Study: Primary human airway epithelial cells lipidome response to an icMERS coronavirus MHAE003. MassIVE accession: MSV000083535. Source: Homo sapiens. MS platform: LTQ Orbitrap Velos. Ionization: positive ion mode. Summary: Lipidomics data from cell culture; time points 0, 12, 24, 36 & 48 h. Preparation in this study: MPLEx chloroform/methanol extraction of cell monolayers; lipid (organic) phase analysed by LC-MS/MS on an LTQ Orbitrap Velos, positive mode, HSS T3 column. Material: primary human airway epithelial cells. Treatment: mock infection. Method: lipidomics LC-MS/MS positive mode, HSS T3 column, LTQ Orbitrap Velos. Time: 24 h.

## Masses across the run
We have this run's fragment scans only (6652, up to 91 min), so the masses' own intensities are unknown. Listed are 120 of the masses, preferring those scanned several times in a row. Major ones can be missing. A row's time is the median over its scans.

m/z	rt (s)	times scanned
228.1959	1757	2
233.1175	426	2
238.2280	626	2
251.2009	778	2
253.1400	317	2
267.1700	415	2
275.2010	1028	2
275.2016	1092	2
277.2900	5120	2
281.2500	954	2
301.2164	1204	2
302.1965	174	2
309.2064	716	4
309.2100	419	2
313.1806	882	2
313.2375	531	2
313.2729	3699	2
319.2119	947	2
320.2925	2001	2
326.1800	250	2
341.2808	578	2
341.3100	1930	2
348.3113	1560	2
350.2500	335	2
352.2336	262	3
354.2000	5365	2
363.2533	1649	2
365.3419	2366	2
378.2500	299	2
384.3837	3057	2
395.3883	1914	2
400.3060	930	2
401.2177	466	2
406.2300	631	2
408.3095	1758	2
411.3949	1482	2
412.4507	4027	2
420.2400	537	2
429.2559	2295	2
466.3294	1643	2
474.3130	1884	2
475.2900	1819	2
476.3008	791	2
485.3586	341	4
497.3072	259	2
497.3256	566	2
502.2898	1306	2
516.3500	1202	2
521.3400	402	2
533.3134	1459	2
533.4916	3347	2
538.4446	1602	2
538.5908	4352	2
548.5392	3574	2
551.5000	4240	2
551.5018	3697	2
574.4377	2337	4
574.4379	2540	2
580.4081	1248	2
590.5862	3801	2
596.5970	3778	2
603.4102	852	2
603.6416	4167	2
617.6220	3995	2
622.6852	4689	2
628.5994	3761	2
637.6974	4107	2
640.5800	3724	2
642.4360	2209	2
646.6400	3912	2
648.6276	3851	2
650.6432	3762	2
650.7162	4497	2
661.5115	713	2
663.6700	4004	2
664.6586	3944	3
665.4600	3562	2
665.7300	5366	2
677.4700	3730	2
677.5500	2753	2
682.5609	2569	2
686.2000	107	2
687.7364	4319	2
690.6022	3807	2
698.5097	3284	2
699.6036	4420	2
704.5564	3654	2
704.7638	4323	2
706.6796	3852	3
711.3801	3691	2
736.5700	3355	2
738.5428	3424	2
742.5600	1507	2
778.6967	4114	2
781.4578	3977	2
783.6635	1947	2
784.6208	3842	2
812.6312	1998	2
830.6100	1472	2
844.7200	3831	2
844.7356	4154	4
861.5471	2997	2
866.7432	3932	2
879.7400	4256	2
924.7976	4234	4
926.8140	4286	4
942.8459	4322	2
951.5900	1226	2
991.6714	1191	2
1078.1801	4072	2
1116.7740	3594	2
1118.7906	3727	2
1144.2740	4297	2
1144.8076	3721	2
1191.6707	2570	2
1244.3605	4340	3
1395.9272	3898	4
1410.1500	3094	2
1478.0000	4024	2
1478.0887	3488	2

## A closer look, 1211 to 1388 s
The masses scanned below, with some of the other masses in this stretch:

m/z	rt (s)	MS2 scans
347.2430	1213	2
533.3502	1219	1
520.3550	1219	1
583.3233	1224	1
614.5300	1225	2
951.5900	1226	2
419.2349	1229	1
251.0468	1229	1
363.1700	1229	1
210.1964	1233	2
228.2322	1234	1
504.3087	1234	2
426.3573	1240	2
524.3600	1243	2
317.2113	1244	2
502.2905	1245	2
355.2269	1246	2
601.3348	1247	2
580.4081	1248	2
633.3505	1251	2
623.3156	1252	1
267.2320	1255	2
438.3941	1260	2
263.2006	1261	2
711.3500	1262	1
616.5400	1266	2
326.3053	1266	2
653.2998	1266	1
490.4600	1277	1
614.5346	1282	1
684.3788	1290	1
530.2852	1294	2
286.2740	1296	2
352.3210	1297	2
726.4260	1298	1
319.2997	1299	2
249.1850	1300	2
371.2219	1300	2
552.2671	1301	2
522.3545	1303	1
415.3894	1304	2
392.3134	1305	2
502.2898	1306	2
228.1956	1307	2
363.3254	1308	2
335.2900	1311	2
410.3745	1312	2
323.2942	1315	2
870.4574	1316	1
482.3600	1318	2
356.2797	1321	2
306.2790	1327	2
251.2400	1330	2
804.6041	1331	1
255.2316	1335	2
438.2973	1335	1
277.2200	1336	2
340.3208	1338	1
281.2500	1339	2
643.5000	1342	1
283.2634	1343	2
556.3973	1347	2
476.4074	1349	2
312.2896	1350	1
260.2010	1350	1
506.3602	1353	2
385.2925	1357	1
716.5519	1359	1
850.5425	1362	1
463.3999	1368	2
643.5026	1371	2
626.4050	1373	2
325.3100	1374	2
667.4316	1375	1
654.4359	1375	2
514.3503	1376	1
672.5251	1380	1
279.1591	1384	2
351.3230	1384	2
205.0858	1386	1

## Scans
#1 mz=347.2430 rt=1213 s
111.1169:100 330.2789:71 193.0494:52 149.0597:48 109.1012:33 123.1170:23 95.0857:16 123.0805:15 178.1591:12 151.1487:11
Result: Small ions: 151.1487 C11H19+, 123.1170 C9H15+, 111.1169 C8H15+, 109.1012 C8H13+, 95.0857 C7H11+.

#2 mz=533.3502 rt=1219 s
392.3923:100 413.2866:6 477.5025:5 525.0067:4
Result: Best ion formula, uncertain: C30H50N2O4P+. Another ion of the same compound would help confirm this.

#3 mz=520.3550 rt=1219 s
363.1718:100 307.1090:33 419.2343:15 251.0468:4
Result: Tentatively bis(2,4-ditert-butylphenyl) ethyl phosphate, CCOP(=O)(Oc1ccc(C(C)(C)C)cc1C(C)(C)C)Oc1ccc(C(C)(C)C)cc1C(C)(C)C or a related isomer (C30H47O4P, [M+NH4]+).
Ranked candidates for C30H47O4P [M+NH4]+: 43% bis(2,4-ditert-butylphenyl) ethyl phosphate, CCOP(=O)(Oc1ccc(C(C)(C)C)cc1C(C)(C)C)Oc1ccc(C(C)(C)C)cc1C(C)(C)C | 57% not listed
Peak assignments: m/z 251.0468 C12H12O4P+ | m/z 307.1090 C16H20O4P+ | m/z 363.1718 C20H28O4P+ | m/z 419.2343 C24H36O4P+

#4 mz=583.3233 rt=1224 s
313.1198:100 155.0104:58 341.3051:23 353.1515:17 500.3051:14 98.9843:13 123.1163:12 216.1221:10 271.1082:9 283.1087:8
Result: Likely the lipid LPI 18:0 (C27H53O12P, [M+H-H2O]+). This scan alone may not settle the call.
Peak assignments: m/z 98.9843 H4O4P+ | m/z 123.1163 C9H15+ | m/z 155.0104 C3H8O5P+ | m/z 271.1082 C13H20O4P+ | m/z 283.1087 C14H20O4P+ | m/z 313.1198 C15H22O5P+ | m/z 341.3051 C21H41O3+

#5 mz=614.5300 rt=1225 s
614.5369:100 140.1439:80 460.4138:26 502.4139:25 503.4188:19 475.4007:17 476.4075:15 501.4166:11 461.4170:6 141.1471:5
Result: Reads as inorganic or metal-containing ion. This scan alone may not settle the call.

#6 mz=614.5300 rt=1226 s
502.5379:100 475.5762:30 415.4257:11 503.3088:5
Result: Reads as inorganic or metal-containing ion. This scan alone may not settle the call.

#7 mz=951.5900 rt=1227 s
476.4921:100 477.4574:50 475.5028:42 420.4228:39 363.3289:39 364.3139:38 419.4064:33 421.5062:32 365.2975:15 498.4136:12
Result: Best ion formula, uncertain: C56H87O8P2+. What was isolated is the M+2 isotope of that ion.

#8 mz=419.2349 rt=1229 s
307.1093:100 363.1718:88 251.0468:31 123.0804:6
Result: Tentatively CC(C)(C)c1ccc(OP(=O)(O)Oc2ccccc2C(C)(C)C)c(C(C)(C)C)c1 or a related isomer (C24H35O4P, [M+H]+).
Ranked candidates for C24H35O4P [M+H]+: 11% CC(C)(C)c1ccc(OP(=O)(O)Oc2ccccc2C(C)(C)C)c(C(C)(C)C)c1 | 5% CC(C)(C)c1ccc(OP(=O)(O)Oc2ccc(C(C)(C)C)cc2C(C)(C)C)cc1 (in silico) | 84% not listed
Peak assignments: m/z 123.0804 C8H11O+ | m/z 251.0468 C12H12O4P+ | m/z 307.1093 C16H20O4P+ | m/z 363.1718 C20H28O4P+ (C4H8 lost)

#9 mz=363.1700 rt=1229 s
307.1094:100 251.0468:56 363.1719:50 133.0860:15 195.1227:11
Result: C20H28O4P+; most likely C20H27O4P as [M+H]+. No structure assigned.
Ranked candidates for C20H27O4P [M+H]+: 28% bis(4-tert-butylphenyl) hydrogen phosphate, CC(C)(C)c1ccc(OP(=O)(O)Oc2ccc(C(C)(C)C)cc2)cc1 | 8% bis(2-tert-butylphenyl) hydrogen phosphate, CC(C)(C)c1ccccc1OP(=O)(O)Oc1ccccc1C(C)(C)C | 64% not listed
Peak assignments: m/z 251.0468 C12H12O4P+ | m/z 307.1094 C16H20O4P+ (C4H8 lost) | m/z 363.1719 C20H28O4P+ (precursor)

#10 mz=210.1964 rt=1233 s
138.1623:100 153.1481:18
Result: The ion is C12H24N3+. This scan alone may not settle the call. Much of the strong signal is not assigned to this ion.

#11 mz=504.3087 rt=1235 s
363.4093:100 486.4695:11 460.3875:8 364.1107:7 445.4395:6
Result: The ion is C25H47NO7P+. This scan alone may not settle the call. Much of the strong signal is not assigned to this ion.

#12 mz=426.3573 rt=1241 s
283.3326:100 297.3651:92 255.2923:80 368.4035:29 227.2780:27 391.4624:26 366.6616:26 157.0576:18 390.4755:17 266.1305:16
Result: The ion is C25H48NO4+. This scan alone may not settle the call. Much of the strong signal is not assigned to this ion.

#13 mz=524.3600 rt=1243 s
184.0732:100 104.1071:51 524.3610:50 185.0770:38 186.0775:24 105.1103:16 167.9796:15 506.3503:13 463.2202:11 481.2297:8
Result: The ion is C26H53NO7P+. Likely class: Glycerophospholipids. What was isolated is the M+2 isotope of that ion.

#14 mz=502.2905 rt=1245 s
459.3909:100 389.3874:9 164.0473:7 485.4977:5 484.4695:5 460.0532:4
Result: The ion is C23H46NNaO7P+. This scan alone may not settle the call. Much of the strong signal is not assigned to this ion.

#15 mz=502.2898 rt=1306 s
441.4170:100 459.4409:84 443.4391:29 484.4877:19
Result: The ion is C23H46NNaO7P+. This scan alone may not settle the call. Much of the strong signal is not assigned to this ion.

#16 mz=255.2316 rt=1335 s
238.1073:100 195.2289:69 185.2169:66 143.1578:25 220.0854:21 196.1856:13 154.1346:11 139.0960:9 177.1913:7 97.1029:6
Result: Best ion formula, uncertain: C16H31O2+. This scan alone may not settle the call. Much of the strong signal is not assigned to this ion.

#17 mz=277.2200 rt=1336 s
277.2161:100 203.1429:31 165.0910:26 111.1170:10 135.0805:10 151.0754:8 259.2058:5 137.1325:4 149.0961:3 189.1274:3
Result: Unknown.

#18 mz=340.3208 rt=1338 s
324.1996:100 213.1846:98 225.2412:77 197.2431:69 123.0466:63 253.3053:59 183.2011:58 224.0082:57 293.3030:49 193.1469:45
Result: Best ion formula, uncertain: C21H42NO2+. Much of the strong signal is not assigned to this ion.

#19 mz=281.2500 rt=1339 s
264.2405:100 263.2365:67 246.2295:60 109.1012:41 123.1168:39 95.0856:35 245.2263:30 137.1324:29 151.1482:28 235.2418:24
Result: Unassigned.

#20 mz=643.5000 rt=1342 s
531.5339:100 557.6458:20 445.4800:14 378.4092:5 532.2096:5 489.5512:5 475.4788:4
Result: Reads as inorganic or metal-containing ion. This scan alone may not settle the call.

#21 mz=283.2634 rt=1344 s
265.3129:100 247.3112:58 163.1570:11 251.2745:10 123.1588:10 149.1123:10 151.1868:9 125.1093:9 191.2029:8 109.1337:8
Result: Best ion formula, uncertain: C18H35O2+. Much of the strong signal is not assigned to this ion.

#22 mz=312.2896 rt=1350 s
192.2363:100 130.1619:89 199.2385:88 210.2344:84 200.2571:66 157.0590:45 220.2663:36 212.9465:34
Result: Best ion formula, uncertain: C19H38NO2+. Much of the strong signal is not assigned to this ion.

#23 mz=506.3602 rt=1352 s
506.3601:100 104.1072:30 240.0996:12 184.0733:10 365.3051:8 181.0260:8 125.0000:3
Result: C26H53NO6P+; most likely C26H52NO6P as [M+H]+. No structure assigned. Likely class: Glycerophospholipids.
Peak assignments: m/z 104.1072 C5H14NO+ | m/z 125.0000 C2H6O4P+ | m/z 181.0260 C5H10O5P+ | m/z 184.0733 C5H15NO4P+ | m/z 240.0996 C8H19NO5P+ | m/z 365.3051 C23H41O3+ | m/z 506.3601 C26H53NO6P+ (precursor)

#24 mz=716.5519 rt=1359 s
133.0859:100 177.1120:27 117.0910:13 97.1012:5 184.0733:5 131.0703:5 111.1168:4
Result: Tentatively CCCCCCCCCCCCCCOCCOCCOCCOCCOCCOCCOCCOCCOCCOCCOCCO or a related isomer (C36H74O12, [M+NH4]+). Likely class: Organooxygen compounds.
Peak assignments: m/z 97.1012 C7H13+ | m/z 111.1168 C8H15+ | m/z 117.0910 C6H13O2+ | m/z 131.0703 C6H11O3+ | m/z 133.0859 C6H13O3+ | m/z 177.1120 C8H17O4+

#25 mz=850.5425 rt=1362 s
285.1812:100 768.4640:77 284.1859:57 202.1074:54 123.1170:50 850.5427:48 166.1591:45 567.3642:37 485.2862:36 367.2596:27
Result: Small ions: 166.1591 C11H20N+, 123.1170 C9H15+.

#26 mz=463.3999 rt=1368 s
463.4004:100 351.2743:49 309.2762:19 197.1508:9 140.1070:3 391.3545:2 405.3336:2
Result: Tentative formulas, best first: C27H51N4O2+, score 0.26.

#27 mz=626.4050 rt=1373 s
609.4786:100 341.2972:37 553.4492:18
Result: The ion is C37H56NO7+. This scan alone may not settle the call. Much of the strong signal is not assigned to this ion.

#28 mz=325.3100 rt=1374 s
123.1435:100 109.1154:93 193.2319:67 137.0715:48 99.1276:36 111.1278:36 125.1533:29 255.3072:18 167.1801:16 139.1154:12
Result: The ion is C21H41O2+. This scan alone may not settle the call. Much of the strong signal is not assigned to this ion.

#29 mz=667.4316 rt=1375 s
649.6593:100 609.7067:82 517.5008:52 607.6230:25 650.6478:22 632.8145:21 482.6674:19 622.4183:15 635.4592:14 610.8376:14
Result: Best ion formula, uncertain: C39H59N2O7+. Another ion of the same compound would help confirm this. Much of the strong signal is not assigned to this ion.

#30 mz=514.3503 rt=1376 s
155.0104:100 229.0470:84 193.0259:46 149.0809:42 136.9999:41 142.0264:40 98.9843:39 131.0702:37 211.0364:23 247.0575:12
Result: Best ion formula, uncertain: C24H53NO8P+.
Peak assignments: m/z 98.9843 H4O4P+ | m/z 131.0702 C6H11O3+ | m/z 136.9999 C3H6O4P+ | m/z 149.0809 C6H13O4+ | m/z 155.0104 C3H8O5P+ | m/z 193.0259 C6H10O5P+ | m/z 211.0364 C6H12O6P+ | m/z 229.0470 C6H14O7P+ | m/z 247.0575 C6H16O8P+

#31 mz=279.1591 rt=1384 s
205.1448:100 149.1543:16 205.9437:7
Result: The ion is C16H23O4+. This scan alone may not settle the call.

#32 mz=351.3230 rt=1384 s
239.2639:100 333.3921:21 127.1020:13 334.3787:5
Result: Best ion formula, uncertain: C19H39N6+. This scan alone may not settle the call. Much of the strong signal is not assigned to this ion.

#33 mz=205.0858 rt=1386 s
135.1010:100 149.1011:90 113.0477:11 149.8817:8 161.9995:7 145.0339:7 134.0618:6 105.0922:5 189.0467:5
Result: The ion is C12H13O3+. This scan alone may not settle the call. Much of the strong signal is not assigned to this ion.

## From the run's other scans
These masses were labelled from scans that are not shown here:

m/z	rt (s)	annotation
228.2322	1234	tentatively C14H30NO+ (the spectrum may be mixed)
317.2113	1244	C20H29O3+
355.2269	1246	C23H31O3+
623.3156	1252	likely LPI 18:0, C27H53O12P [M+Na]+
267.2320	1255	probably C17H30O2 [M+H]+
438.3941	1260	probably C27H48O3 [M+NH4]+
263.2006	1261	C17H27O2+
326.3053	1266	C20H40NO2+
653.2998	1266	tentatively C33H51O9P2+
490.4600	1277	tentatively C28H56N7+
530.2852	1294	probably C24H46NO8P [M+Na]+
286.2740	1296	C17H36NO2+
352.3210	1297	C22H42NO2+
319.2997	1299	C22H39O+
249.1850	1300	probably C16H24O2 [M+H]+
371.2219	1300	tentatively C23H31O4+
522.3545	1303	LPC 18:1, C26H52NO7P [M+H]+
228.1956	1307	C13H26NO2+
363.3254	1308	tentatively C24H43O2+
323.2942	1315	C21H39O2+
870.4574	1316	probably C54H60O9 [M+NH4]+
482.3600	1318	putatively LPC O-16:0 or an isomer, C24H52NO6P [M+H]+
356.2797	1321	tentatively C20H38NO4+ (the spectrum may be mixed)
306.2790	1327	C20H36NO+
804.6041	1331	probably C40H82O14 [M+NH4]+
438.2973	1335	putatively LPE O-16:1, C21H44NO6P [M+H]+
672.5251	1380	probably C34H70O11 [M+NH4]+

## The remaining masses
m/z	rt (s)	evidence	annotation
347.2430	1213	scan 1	unassigned
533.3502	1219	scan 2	tentatively C30H50N2O4P+
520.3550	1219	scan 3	tentatively bis(2,4-ditert-butylphenyl) ethyl phosphate or an isomer, C30H47O4P [M+NH4]+, usually a lab contaminant
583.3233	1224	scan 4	likely LPI 18:0, C27H53O12P [M+H-H2O]+
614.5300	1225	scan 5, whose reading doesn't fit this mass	unassigned
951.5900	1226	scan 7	perhaps an isotope peak of C56H87O8P2+
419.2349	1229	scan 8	tentatively CC(C)(C)c1ccc(OP(=O)(O)Oc2ccccc2C(C)(C)C)c(C(C)(C)C)c1 or an isomer, C24H35O4P [M+H]+, usually a lab contaminant
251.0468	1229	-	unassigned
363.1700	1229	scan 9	probably C20H27O4P [M+H]+
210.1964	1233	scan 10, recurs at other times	probably C12H24N3+ (the spectrum may be mixed) (perhaps background, or a peak's tail)
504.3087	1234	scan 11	probably C25H47NO7P+ (the spectrum may be mixed)
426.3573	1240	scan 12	probably C25H48NO4+ (the spectrum may be mixed)
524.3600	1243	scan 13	perhaps an isotope peak of C26H53NO7P+
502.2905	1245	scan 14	probably C23H46NNaO7P+ (the spectrum may be mixed)
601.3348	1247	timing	probably [M+H]+ of the molecule that gives 623.3156 (likely LPI 18:0)
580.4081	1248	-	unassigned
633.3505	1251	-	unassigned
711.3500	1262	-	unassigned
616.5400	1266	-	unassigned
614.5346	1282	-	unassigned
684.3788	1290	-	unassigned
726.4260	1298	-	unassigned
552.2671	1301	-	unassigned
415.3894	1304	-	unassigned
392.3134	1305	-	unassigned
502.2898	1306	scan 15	probably C23H46NNaO7P+ (the spectrum may be mixed)
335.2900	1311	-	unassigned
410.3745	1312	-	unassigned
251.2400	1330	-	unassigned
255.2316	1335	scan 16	tentatively C16H31O2+ (the spectrum may be mixed)
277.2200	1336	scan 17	unassigned
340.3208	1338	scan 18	tentatively C21H42NO2+ (the spectrum may be mixed)
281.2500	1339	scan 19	unassigned
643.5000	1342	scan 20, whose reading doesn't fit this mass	unassigned
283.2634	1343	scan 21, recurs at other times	tentatively C18H35O2+ (the spectrum may be mixed) (perhaps background, or a peak's tail)
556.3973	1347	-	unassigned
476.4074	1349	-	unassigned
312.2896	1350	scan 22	tentatively C19H38NO2+ (the spectrum may be mixed)
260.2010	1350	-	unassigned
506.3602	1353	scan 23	probably C26H52NO6P [M+H]+
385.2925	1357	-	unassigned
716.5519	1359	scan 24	tentatively CCCCCCCCCCCCCCOCCOCCOCCOCCOCCOCCOCCOCCOCCOCCOCCO or an isomer, C36H74O12 [M+NH4]+, usually a lab contaminant
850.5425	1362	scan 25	unassigned
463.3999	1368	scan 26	unassigned
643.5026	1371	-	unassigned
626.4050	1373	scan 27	probably C37H56NO7+ (the spectrum may be mixed)
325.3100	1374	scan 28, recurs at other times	probably C21H41O2+ (the spectrum may be mixed) (perhaps background, or a peak's tail)
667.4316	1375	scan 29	tentatively C39H59N2O7+ (the spectrum may be mixed)
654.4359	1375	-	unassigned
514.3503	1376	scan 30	tentatively C24H53NO8P+
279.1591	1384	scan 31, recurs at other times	probably C16H23O4+ (perhaps background, or a peak's tail)
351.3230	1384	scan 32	tentatively C19H39N6+ (the spectrum may be mixed)
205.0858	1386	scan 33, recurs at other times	probably C12H13O3+ (the spectrum may be mixed) (perhaps background, or a peak's tail)

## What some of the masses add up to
- At 1252 s, 2 masses probably come from one molecule, likely LPI 18:0 (C27H53O12P): 623.3156 [M+Na]+ and 601.3348 [M+H]+.